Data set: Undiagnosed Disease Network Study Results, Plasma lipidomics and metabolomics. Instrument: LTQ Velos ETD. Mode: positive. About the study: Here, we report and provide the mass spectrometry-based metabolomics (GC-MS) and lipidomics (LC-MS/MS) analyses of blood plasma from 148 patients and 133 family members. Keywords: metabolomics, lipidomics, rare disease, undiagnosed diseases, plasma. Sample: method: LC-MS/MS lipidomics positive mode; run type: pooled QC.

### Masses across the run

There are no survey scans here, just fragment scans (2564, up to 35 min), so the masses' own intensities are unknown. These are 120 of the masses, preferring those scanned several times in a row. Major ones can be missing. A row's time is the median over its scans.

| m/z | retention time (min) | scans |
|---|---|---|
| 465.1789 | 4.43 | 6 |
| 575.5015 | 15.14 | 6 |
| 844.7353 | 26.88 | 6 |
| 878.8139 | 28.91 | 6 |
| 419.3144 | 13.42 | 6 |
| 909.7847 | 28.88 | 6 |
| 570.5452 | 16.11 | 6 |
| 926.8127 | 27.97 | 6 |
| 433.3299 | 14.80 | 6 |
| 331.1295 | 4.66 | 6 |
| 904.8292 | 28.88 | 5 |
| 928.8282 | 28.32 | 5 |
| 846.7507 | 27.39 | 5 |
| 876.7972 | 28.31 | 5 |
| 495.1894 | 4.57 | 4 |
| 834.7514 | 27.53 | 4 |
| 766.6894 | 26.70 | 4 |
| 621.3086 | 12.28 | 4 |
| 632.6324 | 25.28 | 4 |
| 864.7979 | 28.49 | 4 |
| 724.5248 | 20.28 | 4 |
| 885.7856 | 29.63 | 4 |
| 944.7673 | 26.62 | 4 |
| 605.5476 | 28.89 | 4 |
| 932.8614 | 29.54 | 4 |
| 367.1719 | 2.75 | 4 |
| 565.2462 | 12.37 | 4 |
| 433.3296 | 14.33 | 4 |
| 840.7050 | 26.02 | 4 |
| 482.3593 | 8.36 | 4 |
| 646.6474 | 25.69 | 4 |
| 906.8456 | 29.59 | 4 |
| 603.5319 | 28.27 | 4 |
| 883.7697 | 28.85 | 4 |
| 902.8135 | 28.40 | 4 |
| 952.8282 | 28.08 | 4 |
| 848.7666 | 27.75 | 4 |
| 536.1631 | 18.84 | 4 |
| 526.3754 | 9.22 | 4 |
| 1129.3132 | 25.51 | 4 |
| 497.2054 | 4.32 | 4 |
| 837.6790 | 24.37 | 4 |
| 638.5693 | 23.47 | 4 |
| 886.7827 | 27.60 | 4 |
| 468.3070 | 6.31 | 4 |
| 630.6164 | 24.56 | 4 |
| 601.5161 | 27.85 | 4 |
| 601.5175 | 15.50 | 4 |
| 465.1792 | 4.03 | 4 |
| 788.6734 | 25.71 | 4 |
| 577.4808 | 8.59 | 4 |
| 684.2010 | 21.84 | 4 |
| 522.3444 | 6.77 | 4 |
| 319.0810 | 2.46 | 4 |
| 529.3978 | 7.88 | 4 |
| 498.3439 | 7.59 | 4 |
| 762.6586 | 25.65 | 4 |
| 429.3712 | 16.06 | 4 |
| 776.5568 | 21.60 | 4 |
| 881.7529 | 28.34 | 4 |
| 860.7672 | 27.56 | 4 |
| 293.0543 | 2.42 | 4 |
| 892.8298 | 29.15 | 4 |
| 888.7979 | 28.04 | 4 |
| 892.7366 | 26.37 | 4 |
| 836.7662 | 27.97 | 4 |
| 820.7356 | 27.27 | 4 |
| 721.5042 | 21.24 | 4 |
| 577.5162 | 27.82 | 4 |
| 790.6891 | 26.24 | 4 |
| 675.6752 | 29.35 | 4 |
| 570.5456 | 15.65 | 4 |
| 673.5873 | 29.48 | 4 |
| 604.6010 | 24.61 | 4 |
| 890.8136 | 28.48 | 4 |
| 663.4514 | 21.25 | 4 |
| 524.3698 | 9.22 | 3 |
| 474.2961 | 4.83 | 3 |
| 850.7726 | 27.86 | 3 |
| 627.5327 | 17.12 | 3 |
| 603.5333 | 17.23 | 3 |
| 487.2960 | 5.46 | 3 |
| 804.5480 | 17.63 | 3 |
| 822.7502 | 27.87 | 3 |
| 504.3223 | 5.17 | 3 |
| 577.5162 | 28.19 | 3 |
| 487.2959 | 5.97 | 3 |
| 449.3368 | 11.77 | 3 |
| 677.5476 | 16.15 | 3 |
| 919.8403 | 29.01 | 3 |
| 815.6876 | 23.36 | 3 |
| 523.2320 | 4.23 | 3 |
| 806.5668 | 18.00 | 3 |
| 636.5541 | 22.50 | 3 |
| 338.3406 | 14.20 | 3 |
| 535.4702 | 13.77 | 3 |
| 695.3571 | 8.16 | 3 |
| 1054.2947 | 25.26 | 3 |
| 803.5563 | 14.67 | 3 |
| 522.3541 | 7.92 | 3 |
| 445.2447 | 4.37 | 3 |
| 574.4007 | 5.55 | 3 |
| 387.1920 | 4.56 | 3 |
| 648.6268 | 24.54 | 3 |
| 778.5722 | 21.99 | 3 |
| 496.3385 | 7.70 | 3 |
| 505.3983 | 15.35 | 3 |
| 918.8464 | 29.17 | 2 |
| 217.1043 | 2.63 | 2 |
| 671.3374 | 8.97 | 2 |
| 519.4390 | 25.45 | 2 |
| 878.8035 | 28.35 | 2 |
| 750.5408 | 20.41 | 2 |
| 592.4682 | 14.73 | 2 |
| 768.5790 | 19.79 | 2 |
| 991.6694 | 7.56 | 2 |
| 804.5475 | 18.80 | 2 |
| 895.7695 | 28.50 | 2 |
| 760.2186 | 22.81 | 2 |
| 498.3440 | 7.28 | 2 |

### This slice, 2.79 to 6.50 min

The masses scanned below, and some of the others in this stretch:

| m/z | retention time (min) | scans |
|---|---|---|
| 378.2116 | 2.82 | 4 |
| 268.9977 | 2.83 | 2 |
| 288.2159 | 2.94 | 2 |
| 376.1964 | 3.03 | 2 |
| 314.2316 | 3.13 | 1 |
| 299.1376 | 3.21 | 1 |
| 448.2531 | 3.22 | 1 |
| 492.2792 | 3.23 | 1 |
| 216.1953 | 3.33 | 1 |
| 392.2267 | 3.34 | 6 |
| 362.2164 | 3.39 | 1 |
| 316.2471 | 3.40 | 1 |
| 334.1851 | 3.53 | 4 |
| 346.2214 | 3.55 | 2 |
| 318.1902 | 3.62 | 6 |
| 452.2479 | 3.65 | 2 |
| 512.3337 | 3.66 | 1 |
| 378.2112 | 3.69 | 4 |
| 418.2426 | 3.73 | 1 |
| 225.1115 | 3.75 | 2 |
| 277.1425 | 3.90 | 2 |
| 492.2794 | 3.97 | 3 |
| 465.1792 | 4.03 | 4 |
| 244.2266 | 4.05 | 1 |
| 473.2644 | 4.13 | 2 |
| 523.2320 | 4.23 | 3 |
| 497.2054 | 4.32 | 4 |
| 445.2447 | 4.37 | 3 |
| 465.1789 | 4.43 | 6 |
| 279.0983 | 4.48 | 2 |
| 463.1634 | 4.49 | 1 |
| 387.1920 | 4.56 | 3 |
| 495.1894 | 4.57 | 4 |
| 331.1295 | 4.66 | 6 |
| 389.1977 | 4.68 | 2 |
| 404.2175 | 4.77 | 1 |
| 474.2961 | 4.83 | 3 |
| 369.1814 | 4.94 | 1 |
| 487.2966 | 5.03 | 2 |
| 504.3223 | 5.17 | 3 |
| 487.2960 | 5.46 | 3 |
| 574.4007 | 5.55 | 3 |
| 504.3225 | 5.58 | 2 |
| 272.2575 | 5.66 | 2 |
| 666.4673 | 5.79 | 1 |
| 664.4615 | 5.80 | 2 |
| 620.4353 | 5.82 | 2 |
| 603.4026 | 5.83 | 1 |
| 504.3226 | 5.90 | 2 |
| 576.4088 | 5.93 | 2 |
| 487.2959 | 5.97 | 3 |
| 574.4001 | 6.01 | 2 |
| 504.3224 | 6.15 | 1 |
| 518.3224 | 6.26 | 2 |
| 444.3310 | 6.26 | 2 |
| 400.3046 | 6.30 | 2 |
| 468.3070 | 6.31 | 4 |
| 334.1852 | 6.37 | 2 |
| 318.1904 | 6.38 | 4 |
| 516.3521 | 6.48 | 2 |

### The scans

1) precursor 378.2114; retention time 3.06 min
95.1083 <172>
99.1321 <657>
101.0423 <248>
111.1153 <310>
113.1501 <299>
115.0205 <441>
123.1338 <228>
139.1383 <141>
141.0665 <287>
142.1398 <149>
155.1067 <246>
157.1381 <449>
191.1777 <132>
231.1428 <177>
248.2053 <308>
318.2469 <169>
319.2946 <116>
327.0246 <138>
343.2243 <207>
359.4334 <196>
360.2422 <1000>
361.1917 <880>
Ion formula probably C17H32NO8+. This scan alone may not settle the call. Some main peaks are unassigned, so the spectrum may be mixed.

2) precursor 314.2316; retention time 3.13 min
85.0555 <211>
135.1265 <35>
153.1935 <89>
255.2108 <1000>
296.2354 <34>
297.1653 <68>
Ion formula probably C17H32NO4+. This scan alone may not settle the call. Some main peaks are unassigned, so the spectrum may be mixed.

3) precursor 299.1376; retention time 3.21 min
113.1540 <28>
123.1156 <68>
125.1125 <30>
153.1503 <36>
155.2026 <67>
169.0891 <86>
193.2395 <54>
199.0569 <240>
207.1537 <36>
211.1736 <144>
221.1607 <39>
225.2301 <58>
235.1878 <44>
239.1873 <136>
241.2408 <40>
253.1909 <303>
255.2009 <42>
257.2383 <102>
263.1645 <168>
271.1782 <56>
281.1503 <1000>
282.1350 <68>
Ion formula probably C17H19N2O3+. This scan alone may not settle the call.

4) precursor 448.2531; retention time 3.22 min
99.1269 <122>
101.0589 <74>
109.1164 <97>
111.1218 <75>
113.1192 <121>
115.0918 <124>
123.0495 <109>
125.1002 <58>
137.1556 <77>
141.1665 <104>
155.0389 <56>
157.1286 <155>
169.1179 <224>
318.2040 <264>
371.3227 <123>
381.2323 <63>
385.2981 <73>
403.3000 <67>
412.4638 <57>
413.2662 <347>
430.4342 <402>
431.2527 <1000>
Ion formula probably C21H38NO9+. This scan alone may not settle the call.

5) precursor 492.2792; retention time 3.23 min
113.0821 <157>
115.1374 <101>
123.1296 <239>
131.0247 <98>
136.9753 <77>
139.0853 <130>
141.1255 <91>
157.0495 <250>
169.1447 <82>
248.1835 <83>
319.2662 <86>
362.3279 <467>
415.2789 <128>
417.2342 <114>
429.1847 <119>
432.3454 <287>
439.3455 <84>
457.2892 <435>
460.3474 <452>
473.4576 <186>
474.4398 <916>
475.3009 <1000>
Composition C23H42NO10+; not identified further. This scan alone may not settle the call. Some main peaks are unassigned, so the spectrum may be mixed.

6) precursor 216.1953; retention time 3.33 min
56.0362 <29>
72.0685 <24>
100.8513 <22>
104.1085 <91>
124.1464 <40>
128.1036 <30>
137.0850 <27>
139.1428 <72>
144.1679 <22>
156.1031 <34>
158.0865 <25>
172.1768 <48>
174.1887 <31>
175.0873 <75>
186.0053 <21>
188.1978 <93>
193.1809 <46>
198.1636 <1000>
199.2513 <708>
Ion formula probably C12H26NO2+. Some main peaks are unassigned, so the spectrum may be mixed.

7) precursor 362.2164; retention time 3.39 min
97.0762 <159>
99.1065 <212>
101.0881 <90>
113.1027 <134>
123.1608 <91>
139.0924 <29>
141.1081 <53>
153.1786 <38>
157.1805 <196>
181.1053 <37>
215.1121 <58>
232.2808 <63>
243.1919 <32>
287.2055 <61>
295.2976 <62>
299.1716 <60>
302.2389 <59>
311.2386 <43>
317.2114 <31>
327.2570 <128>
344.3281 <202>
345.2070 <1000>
Composition C17H32NO7+; not identified further. This scan alone may not settle the call. Some main peaks are unassigned, so the spectrum may be mixed.

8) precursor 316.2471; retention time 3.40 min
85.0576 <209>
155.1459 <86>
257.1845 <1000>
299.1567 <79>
Ion formula probably C17H34NO4+. This scan alone may not settle the call. Some main peaks are unassigned, so the spectrum may be mixed.

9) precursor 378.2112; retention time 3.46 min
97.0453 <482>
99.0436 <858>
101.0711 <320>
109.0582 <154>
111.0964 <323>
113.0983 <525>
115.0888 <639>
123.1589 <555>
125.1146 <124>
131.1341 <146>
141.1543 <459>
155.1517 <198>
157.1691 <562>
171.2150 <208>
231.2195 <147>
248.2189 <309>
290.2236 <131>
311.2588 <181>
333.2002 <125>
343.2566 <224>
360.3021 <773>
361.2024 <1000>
Low-mass fragments fit 157.1691 C9H21N2+, 101.0711 C4H9N2O+, 99.0436 C5H7O2+.

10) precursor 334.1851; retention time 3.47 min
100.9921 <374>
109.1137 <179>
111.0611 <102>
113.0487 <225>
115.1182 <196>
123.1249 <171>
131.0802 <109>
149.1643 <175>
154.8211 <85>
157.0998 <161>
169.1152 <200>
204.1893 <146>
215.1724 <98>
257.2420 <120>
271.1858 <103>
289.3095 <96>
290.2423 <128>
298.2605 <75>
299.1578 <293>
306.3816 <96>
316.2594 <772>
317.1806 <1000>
Composition C15H28NO7+; not identified further. This scan alone may not settle the call. Some main peaks are unassigned, so the spectrum may be mixed.

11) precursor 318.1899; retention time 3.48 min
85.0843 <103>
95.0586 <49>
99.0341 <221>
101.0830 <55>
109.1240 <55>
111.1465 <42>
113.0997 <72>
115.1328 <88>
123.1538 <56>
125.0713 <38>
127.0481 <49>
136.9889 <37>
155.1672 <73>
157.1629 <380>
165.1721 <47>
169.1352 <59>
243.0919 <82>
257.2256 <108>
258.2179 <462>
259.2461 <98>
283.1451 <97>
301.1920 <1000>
Composition C15H28NO6+; not identified further. This scan alone may not settle the call. Some main peaks are unassigned, so the spectrum may be mixed.

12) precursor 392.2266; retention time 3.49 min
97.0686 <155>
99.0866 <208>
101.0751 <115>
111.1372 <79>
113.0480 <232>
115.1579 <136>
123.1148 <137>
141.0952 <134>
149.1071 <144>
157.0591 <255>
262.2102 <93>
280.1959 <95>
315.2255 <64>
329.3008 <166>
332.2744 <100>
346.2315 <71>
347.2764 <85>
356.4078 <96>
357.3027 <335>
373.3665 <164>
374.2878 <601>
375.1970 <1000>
Low-mass fragments fit 149.1071 C9H13N2+.

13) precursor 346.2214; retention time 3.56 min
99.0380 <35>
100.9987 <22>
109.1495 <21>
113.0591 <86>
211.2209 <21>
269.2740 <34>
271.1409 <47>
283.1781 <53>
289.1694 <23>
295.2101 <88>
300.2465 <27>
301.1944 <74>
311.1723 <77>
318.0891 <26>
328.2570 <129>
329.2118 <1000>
Composition C17H32NO6+; not identified further. This scan alone may not settle the call. Some main peaks are unassigned, so the spectrum may be mixed.

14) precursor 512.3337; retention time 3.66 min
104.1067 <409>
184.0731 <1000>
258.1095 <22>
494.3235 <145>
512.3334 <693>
Tentatively the lipid LPC 16:0;O (C24H50NO8P, [M+H]+). (p = 0.99).
Peak formulas, by exact mass: 104.1067: C5H14NO+ | 184.0731: C5H15NO4P+ | 494.3235: C24H49NO7P+ loss of H2O | 512.3334: precursor

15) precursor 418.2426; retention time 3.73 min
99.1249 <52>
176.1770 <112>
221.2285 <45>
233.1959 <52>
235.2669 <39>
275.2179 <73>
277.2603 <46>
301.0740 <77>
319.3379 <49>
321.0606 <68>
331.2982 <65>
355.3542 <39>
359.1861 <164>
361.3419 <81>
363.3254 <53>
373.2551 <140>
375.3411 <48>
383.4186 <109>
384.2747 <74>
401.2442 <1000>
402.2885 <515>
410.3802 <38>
Composition C20H36NO8+; not identified further. This scan alone may not settle the call.

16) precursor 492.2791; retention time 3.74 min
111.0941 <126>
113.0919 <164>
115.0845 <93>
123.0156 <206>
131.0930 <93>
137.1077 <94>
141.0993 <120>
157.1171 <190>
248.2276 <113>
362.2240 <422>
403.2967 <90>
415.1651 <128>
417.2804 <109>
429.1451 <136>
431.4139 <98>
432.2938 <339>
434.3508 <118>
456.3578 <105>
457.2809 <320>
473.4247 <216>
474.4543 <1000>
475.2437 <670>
Composition C23H42NO10+; not identified further. This scan alone may not settle the call.

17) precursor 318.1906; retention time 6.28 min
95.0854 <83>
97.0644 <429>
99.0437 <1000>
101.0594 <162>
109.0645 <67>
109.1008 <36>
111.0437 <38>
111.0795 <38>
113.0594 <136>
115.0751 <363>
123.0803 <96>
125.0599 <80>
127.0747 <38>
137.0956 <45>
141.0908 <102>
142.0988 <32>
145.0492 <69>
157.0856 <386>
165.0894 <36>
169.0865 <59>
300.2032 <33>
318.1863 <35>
Likely formula C15H24O6 ([M+NH4]+, ion C15H28NO6+). (p = 0.88).
Structure candidates for C15H24O6 [M+NH4]+, most likely first: CC=COC1C(C2COC(C)(C)O2)OC2OC(C)(C)OC21, p=0.11 | not listed, p=0.89
Peak formulas, by exact mass: 95.0854: C7H11+ | 97.0644: C6H9O+ | 99.0437: C5H7O2+ | 101.0594: C5H9O2+ | 109.0645: C7H9O+ | 113.0594: C6H9O2+ | 115.0751: C6H11O2+ | 123.0803: C8H11O+ | 125.0599: C7H9O2+ | 137.0956: C9H13O+ | 141.0908: C8H13O2+ | 145.0492: C6H9O4+ | 157.0856: C8H13O3+

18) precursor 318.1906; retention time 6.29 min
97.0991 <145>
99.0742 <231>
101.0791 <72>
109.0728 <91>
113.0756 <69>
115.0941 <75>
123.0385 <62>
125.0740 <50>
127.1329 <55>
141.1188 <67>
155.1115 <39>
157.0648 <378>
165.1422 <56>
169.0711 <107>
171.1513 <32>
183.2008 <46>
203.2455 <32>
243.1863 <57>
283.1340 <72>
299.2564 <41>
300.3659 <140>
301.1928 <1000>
Composition C15H28NO6+; not identified further. This scan alone may not settle the call. Some main peaks are unassigned, so the spectrum may be mixed.

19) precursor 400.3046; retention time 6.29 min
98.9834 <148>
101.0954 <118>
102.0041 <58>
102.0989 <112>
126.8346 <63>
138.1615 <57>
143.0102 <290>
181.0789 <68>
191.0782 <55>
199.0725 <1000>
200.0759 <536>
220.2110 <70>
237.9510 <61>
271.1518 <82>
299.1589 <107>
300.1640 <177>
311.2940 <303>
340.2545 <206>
Ion formula probably C22H42NO5+. This scan alone may not settle the call.

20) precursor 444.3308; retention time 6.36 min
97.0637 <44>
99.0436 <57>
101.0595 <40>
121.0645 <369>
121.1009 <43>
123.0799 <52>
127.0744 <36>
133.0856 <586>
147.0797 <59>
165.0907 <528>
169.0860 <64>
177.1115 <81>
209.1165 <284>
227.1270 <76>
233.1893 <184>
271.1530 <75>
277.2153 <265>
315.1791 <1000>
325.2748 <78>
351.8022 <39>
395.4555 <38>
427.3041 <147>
[M+NH4]+ of C24H42O6; best candidate, uncertain: CC(C)(C)CC(C)(C)c1ccc(OCCOCCOCCOCCOCCO)cc1. (p = 0.70). Likely class: Benzene and substituted derivatives.
Structure candidates for C24H42O6 [M+NH4]+, most likely first: CC(C)(C)CC(C)(C)c1ccc(OCCOCCOCCOCCOCCO)cc1, p=0.70 | CCCCCC(C)(C)c1ccc(OCCOCCOCCOCCOCCO)cc1, p=0.04 | not listed, p=0.26
Peak formulas, by exact mass: 97.0637: C6H9O+ | 99.0436: C5H7O2+ | 121.0645: C8H9O+ | 121.1009: C9H13+ | 123.0799: C8H11O+ | 147.0797: C10H11O+ | 165.0907: C10H13O2+ | 169.0860: C9H13O3+ | 209.1165: C12H17O3+ | 227.1270: C12H19O4+ | 233.1893: C16H25O+ | 271.1530: C14H23O5+ | 315.1791: C16H27O6+ | 427.3041: C24H43O6+ loss of NH3

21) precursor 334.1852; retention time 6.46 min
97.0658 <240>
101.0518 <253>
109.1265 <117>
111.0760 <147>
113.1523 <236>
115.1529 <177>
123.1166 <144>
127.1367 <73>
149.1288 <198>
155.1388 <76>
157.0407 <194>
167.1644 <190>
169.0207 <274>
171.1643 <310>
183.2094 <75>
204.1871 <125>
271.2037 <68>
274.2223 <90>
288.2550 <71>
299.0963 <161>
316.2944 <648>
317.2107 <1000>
Composition C15H28NO7+; not identified further. This scan alone may not settle the call. Some main peaks are unassigned, so the spectrum may be mixed.

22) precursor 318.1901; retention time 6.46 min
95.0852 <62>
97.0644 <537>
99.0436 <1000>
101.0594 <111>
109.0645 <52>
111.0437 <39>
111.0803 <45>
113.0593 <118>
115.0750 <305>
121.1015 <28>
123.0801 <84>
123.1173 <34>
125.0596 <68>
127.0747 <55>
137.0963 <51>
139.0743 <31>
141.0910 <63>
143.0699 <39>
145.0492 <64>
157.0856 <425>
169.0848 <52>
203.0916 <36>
Likely formula C15H24O6 ([M+NH4]+, ion C15H28NO6+). (p = 0.87).
Structure candidates for C15H24O6 [M+NH4]+, most likely first: CC=COC1C(C2COC(C)(C)O2)OC2OC(C)(C)OC21, p=0.11 | not listed, p=0.89
Peak formulas, by exact mass: 95.0852: C7H11+ | 97.0644: C6H9O+ | 99.0436: C5H7O2+ | 101.0594: C5H9O2+ | 109.0645: C7H9O+ | 111.0803: C7H11O+ | 113.0593: C6H9O2+ | 115.0750: C6H11O2+ | 123.0801: C8H11O+ | 125.0596: C7H9O2+ | 127.0747: C7H11O2+ | 137.0963: C9H13O+ | 141.0910: C8H13O2+ | 145.0492: C6H9O4+ | 157.0856: C8H13O3+ | 169.0848: C9H13O3+

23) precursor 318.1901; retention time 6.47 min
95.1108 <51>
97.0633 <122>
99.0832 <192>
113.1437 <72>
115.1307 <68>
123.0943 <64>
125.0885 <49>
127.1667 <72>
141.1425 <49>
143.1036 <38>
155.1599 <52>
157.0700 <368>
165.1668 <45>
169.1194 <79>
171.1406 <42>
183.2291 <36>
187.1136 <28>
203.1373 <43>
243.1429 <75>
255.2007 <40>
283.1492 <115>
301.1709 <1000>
Composition C15H28NO6+; not identified further. This scan alone may not settle the call. Some main peaks are unassigned, so the spectrum may be mixed.

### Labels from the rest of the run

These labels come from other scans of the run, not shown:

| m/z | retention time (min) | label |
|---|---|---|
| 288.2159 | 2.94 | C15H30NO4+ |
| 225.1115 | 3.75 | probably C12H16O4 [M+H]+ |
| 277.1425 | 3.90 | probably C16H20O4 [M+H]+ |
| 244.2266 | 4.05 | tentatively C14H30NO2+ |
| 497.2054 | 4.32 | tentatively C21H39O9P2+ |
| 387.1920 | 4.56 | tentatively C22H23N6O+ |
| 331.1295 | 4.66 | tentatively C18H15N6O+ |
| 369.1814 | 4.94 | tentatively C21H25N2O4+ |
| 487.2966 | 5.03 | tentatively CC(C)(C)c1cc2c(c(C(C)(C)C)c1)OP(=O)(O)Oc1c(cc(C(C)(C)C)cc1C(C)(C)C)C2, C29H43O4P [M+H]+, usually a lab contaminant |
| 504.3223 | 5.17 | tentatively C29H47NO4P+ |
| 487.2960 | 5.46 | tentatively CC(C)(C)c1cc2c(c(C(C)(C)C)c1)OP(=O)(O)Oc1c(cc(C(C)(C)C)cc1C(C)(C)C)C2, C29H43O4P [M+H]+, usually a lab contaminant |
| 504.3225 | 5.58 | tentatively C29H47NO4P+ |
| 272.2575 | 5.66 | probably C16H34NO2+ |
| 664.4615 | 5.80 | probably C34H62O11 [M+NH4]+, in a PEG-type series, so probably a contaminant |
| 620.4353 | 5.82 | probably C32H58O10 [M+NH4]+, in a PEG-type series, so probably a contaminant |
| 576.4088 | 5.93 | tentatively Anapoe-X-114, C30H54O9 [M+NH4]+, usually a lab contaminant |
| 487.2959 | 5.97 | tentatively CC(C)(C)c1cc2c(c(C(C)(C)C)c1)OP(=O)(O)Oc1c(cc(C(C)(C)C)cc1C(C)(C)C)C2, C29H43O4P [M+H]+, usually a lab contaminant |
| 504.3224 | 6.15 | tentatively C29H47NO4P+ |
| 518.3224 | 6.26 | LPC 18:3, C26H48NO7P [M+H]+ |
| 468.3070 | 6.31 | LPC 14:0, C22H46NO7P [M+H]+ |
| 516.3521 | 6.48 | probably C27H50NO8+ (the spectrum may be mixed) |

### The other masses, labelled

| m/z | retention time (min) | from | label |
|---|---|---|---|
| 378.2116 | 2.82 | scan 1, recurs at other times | tentatively C17H32NO8+ (the spectrum may be mixed) (perhaps background, or a peak's tail) |
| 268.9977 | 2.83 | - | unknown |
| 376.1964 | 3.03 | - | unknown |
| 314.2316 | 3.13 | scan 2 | tentatively C17H32NO4+ (the spectrum may be mixed) |
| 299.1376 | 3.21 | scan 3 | tentatively C17H19N2O3+ |
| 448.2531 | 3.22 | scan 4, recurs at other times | tentatively C21H38NO9+ (perhaps background, or a peak's tail) |
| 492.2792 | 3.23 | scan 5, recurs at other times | probably C23H42NO10+ (the spectrum may be mixed) (perhaps background, or a peak's tail) |
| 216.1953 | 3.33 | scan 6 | tentatively C12H26NO2+ (the spectrum may be mixed) |
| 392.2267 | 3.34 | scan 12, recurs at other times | unknown (perhaps background, or a peak's tail) |
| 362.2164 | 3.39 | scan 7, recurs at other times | probably C17H32NO7+ (the spectrum may be mixed) (perhaps background, or a peak's tail) |
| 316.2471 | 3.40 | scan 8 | tentatively C17H34NO4+ (the spectrum may be mixed) |
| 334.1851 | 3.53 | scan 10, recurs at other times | probably C15H28NO7+ (the spectrum may be mixed) (perhaps background, or a peak's tail) |
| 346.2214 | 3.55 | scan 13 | probably C17H32NO6+ (the spectrum may be mixed) |
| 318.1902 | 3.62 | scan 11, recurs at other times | probably C15H28NO6+ (the spectrum may be mixed) (perhaps background, or a peak's tail) |
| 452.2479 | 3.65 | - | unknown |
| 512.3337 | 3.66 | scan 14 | tentatively LPC 16:0;O, C24H50NO8P [M+H]+ |
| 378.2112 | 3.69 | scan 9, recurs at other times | unknown (perhaps background, or a peak's tail) |
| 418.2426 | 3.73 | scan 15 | probably C20H36NO8+ |
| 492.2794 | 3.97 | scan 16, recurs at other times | probably C23H42NO10+ (perhaps background, or a peak's tail) |
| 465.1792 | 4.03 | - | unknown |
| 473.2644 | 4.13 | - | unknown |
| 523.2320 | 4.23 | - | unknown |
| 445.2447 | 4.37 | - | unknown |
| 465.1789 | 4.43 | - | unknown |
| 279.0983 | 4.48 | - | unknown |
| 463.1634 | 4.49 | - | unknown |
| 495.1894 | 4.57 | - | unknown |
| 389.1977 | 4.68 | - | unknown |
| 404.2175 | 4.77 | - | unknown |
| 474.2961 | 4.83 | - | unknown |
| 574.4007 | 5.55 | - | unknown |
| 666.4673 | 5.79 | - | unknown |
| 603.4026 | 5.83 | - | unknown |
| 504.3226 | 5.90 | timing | probably [M+NH4]+ of the molecule that gives 487.2959 (C29H43O4P), usually a lab contaminant |
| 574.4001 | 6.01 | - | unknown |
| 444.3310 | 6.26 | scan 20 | tentatively CC(C)(C)CC(C)(C)c1ccc(OCCOCCOCCOCCOCCO)cc1, C24H42O6 [M+NH4]+, usually a lab contaminant |
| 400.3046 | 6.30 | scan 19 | tentatively C22H42NO5+ |
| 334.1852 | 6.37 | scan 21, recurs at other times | probably C15H28NO7+ (the spectrum may be mixed) (perhaps background, or a peak's tail) |
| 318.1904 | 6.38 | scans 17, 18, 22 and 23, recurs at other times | probably C15H24O6 [M+NH4]+ (perhaps background, or a peak's tail) |

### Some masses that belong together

- At 5.97 min, 2 masses probably come from one molecule, tentatively CC(C)(C)c1cc2c(c(C(C)(C)C)c1)OP(=O)(O)Oc1c(cc(C(C)(C)C)cc1C(C)(C)C)C2 (C29H43O4P), usually a lab contaminant: 487.2959 [M+H]+ and 504.3226 [M+NH4]+.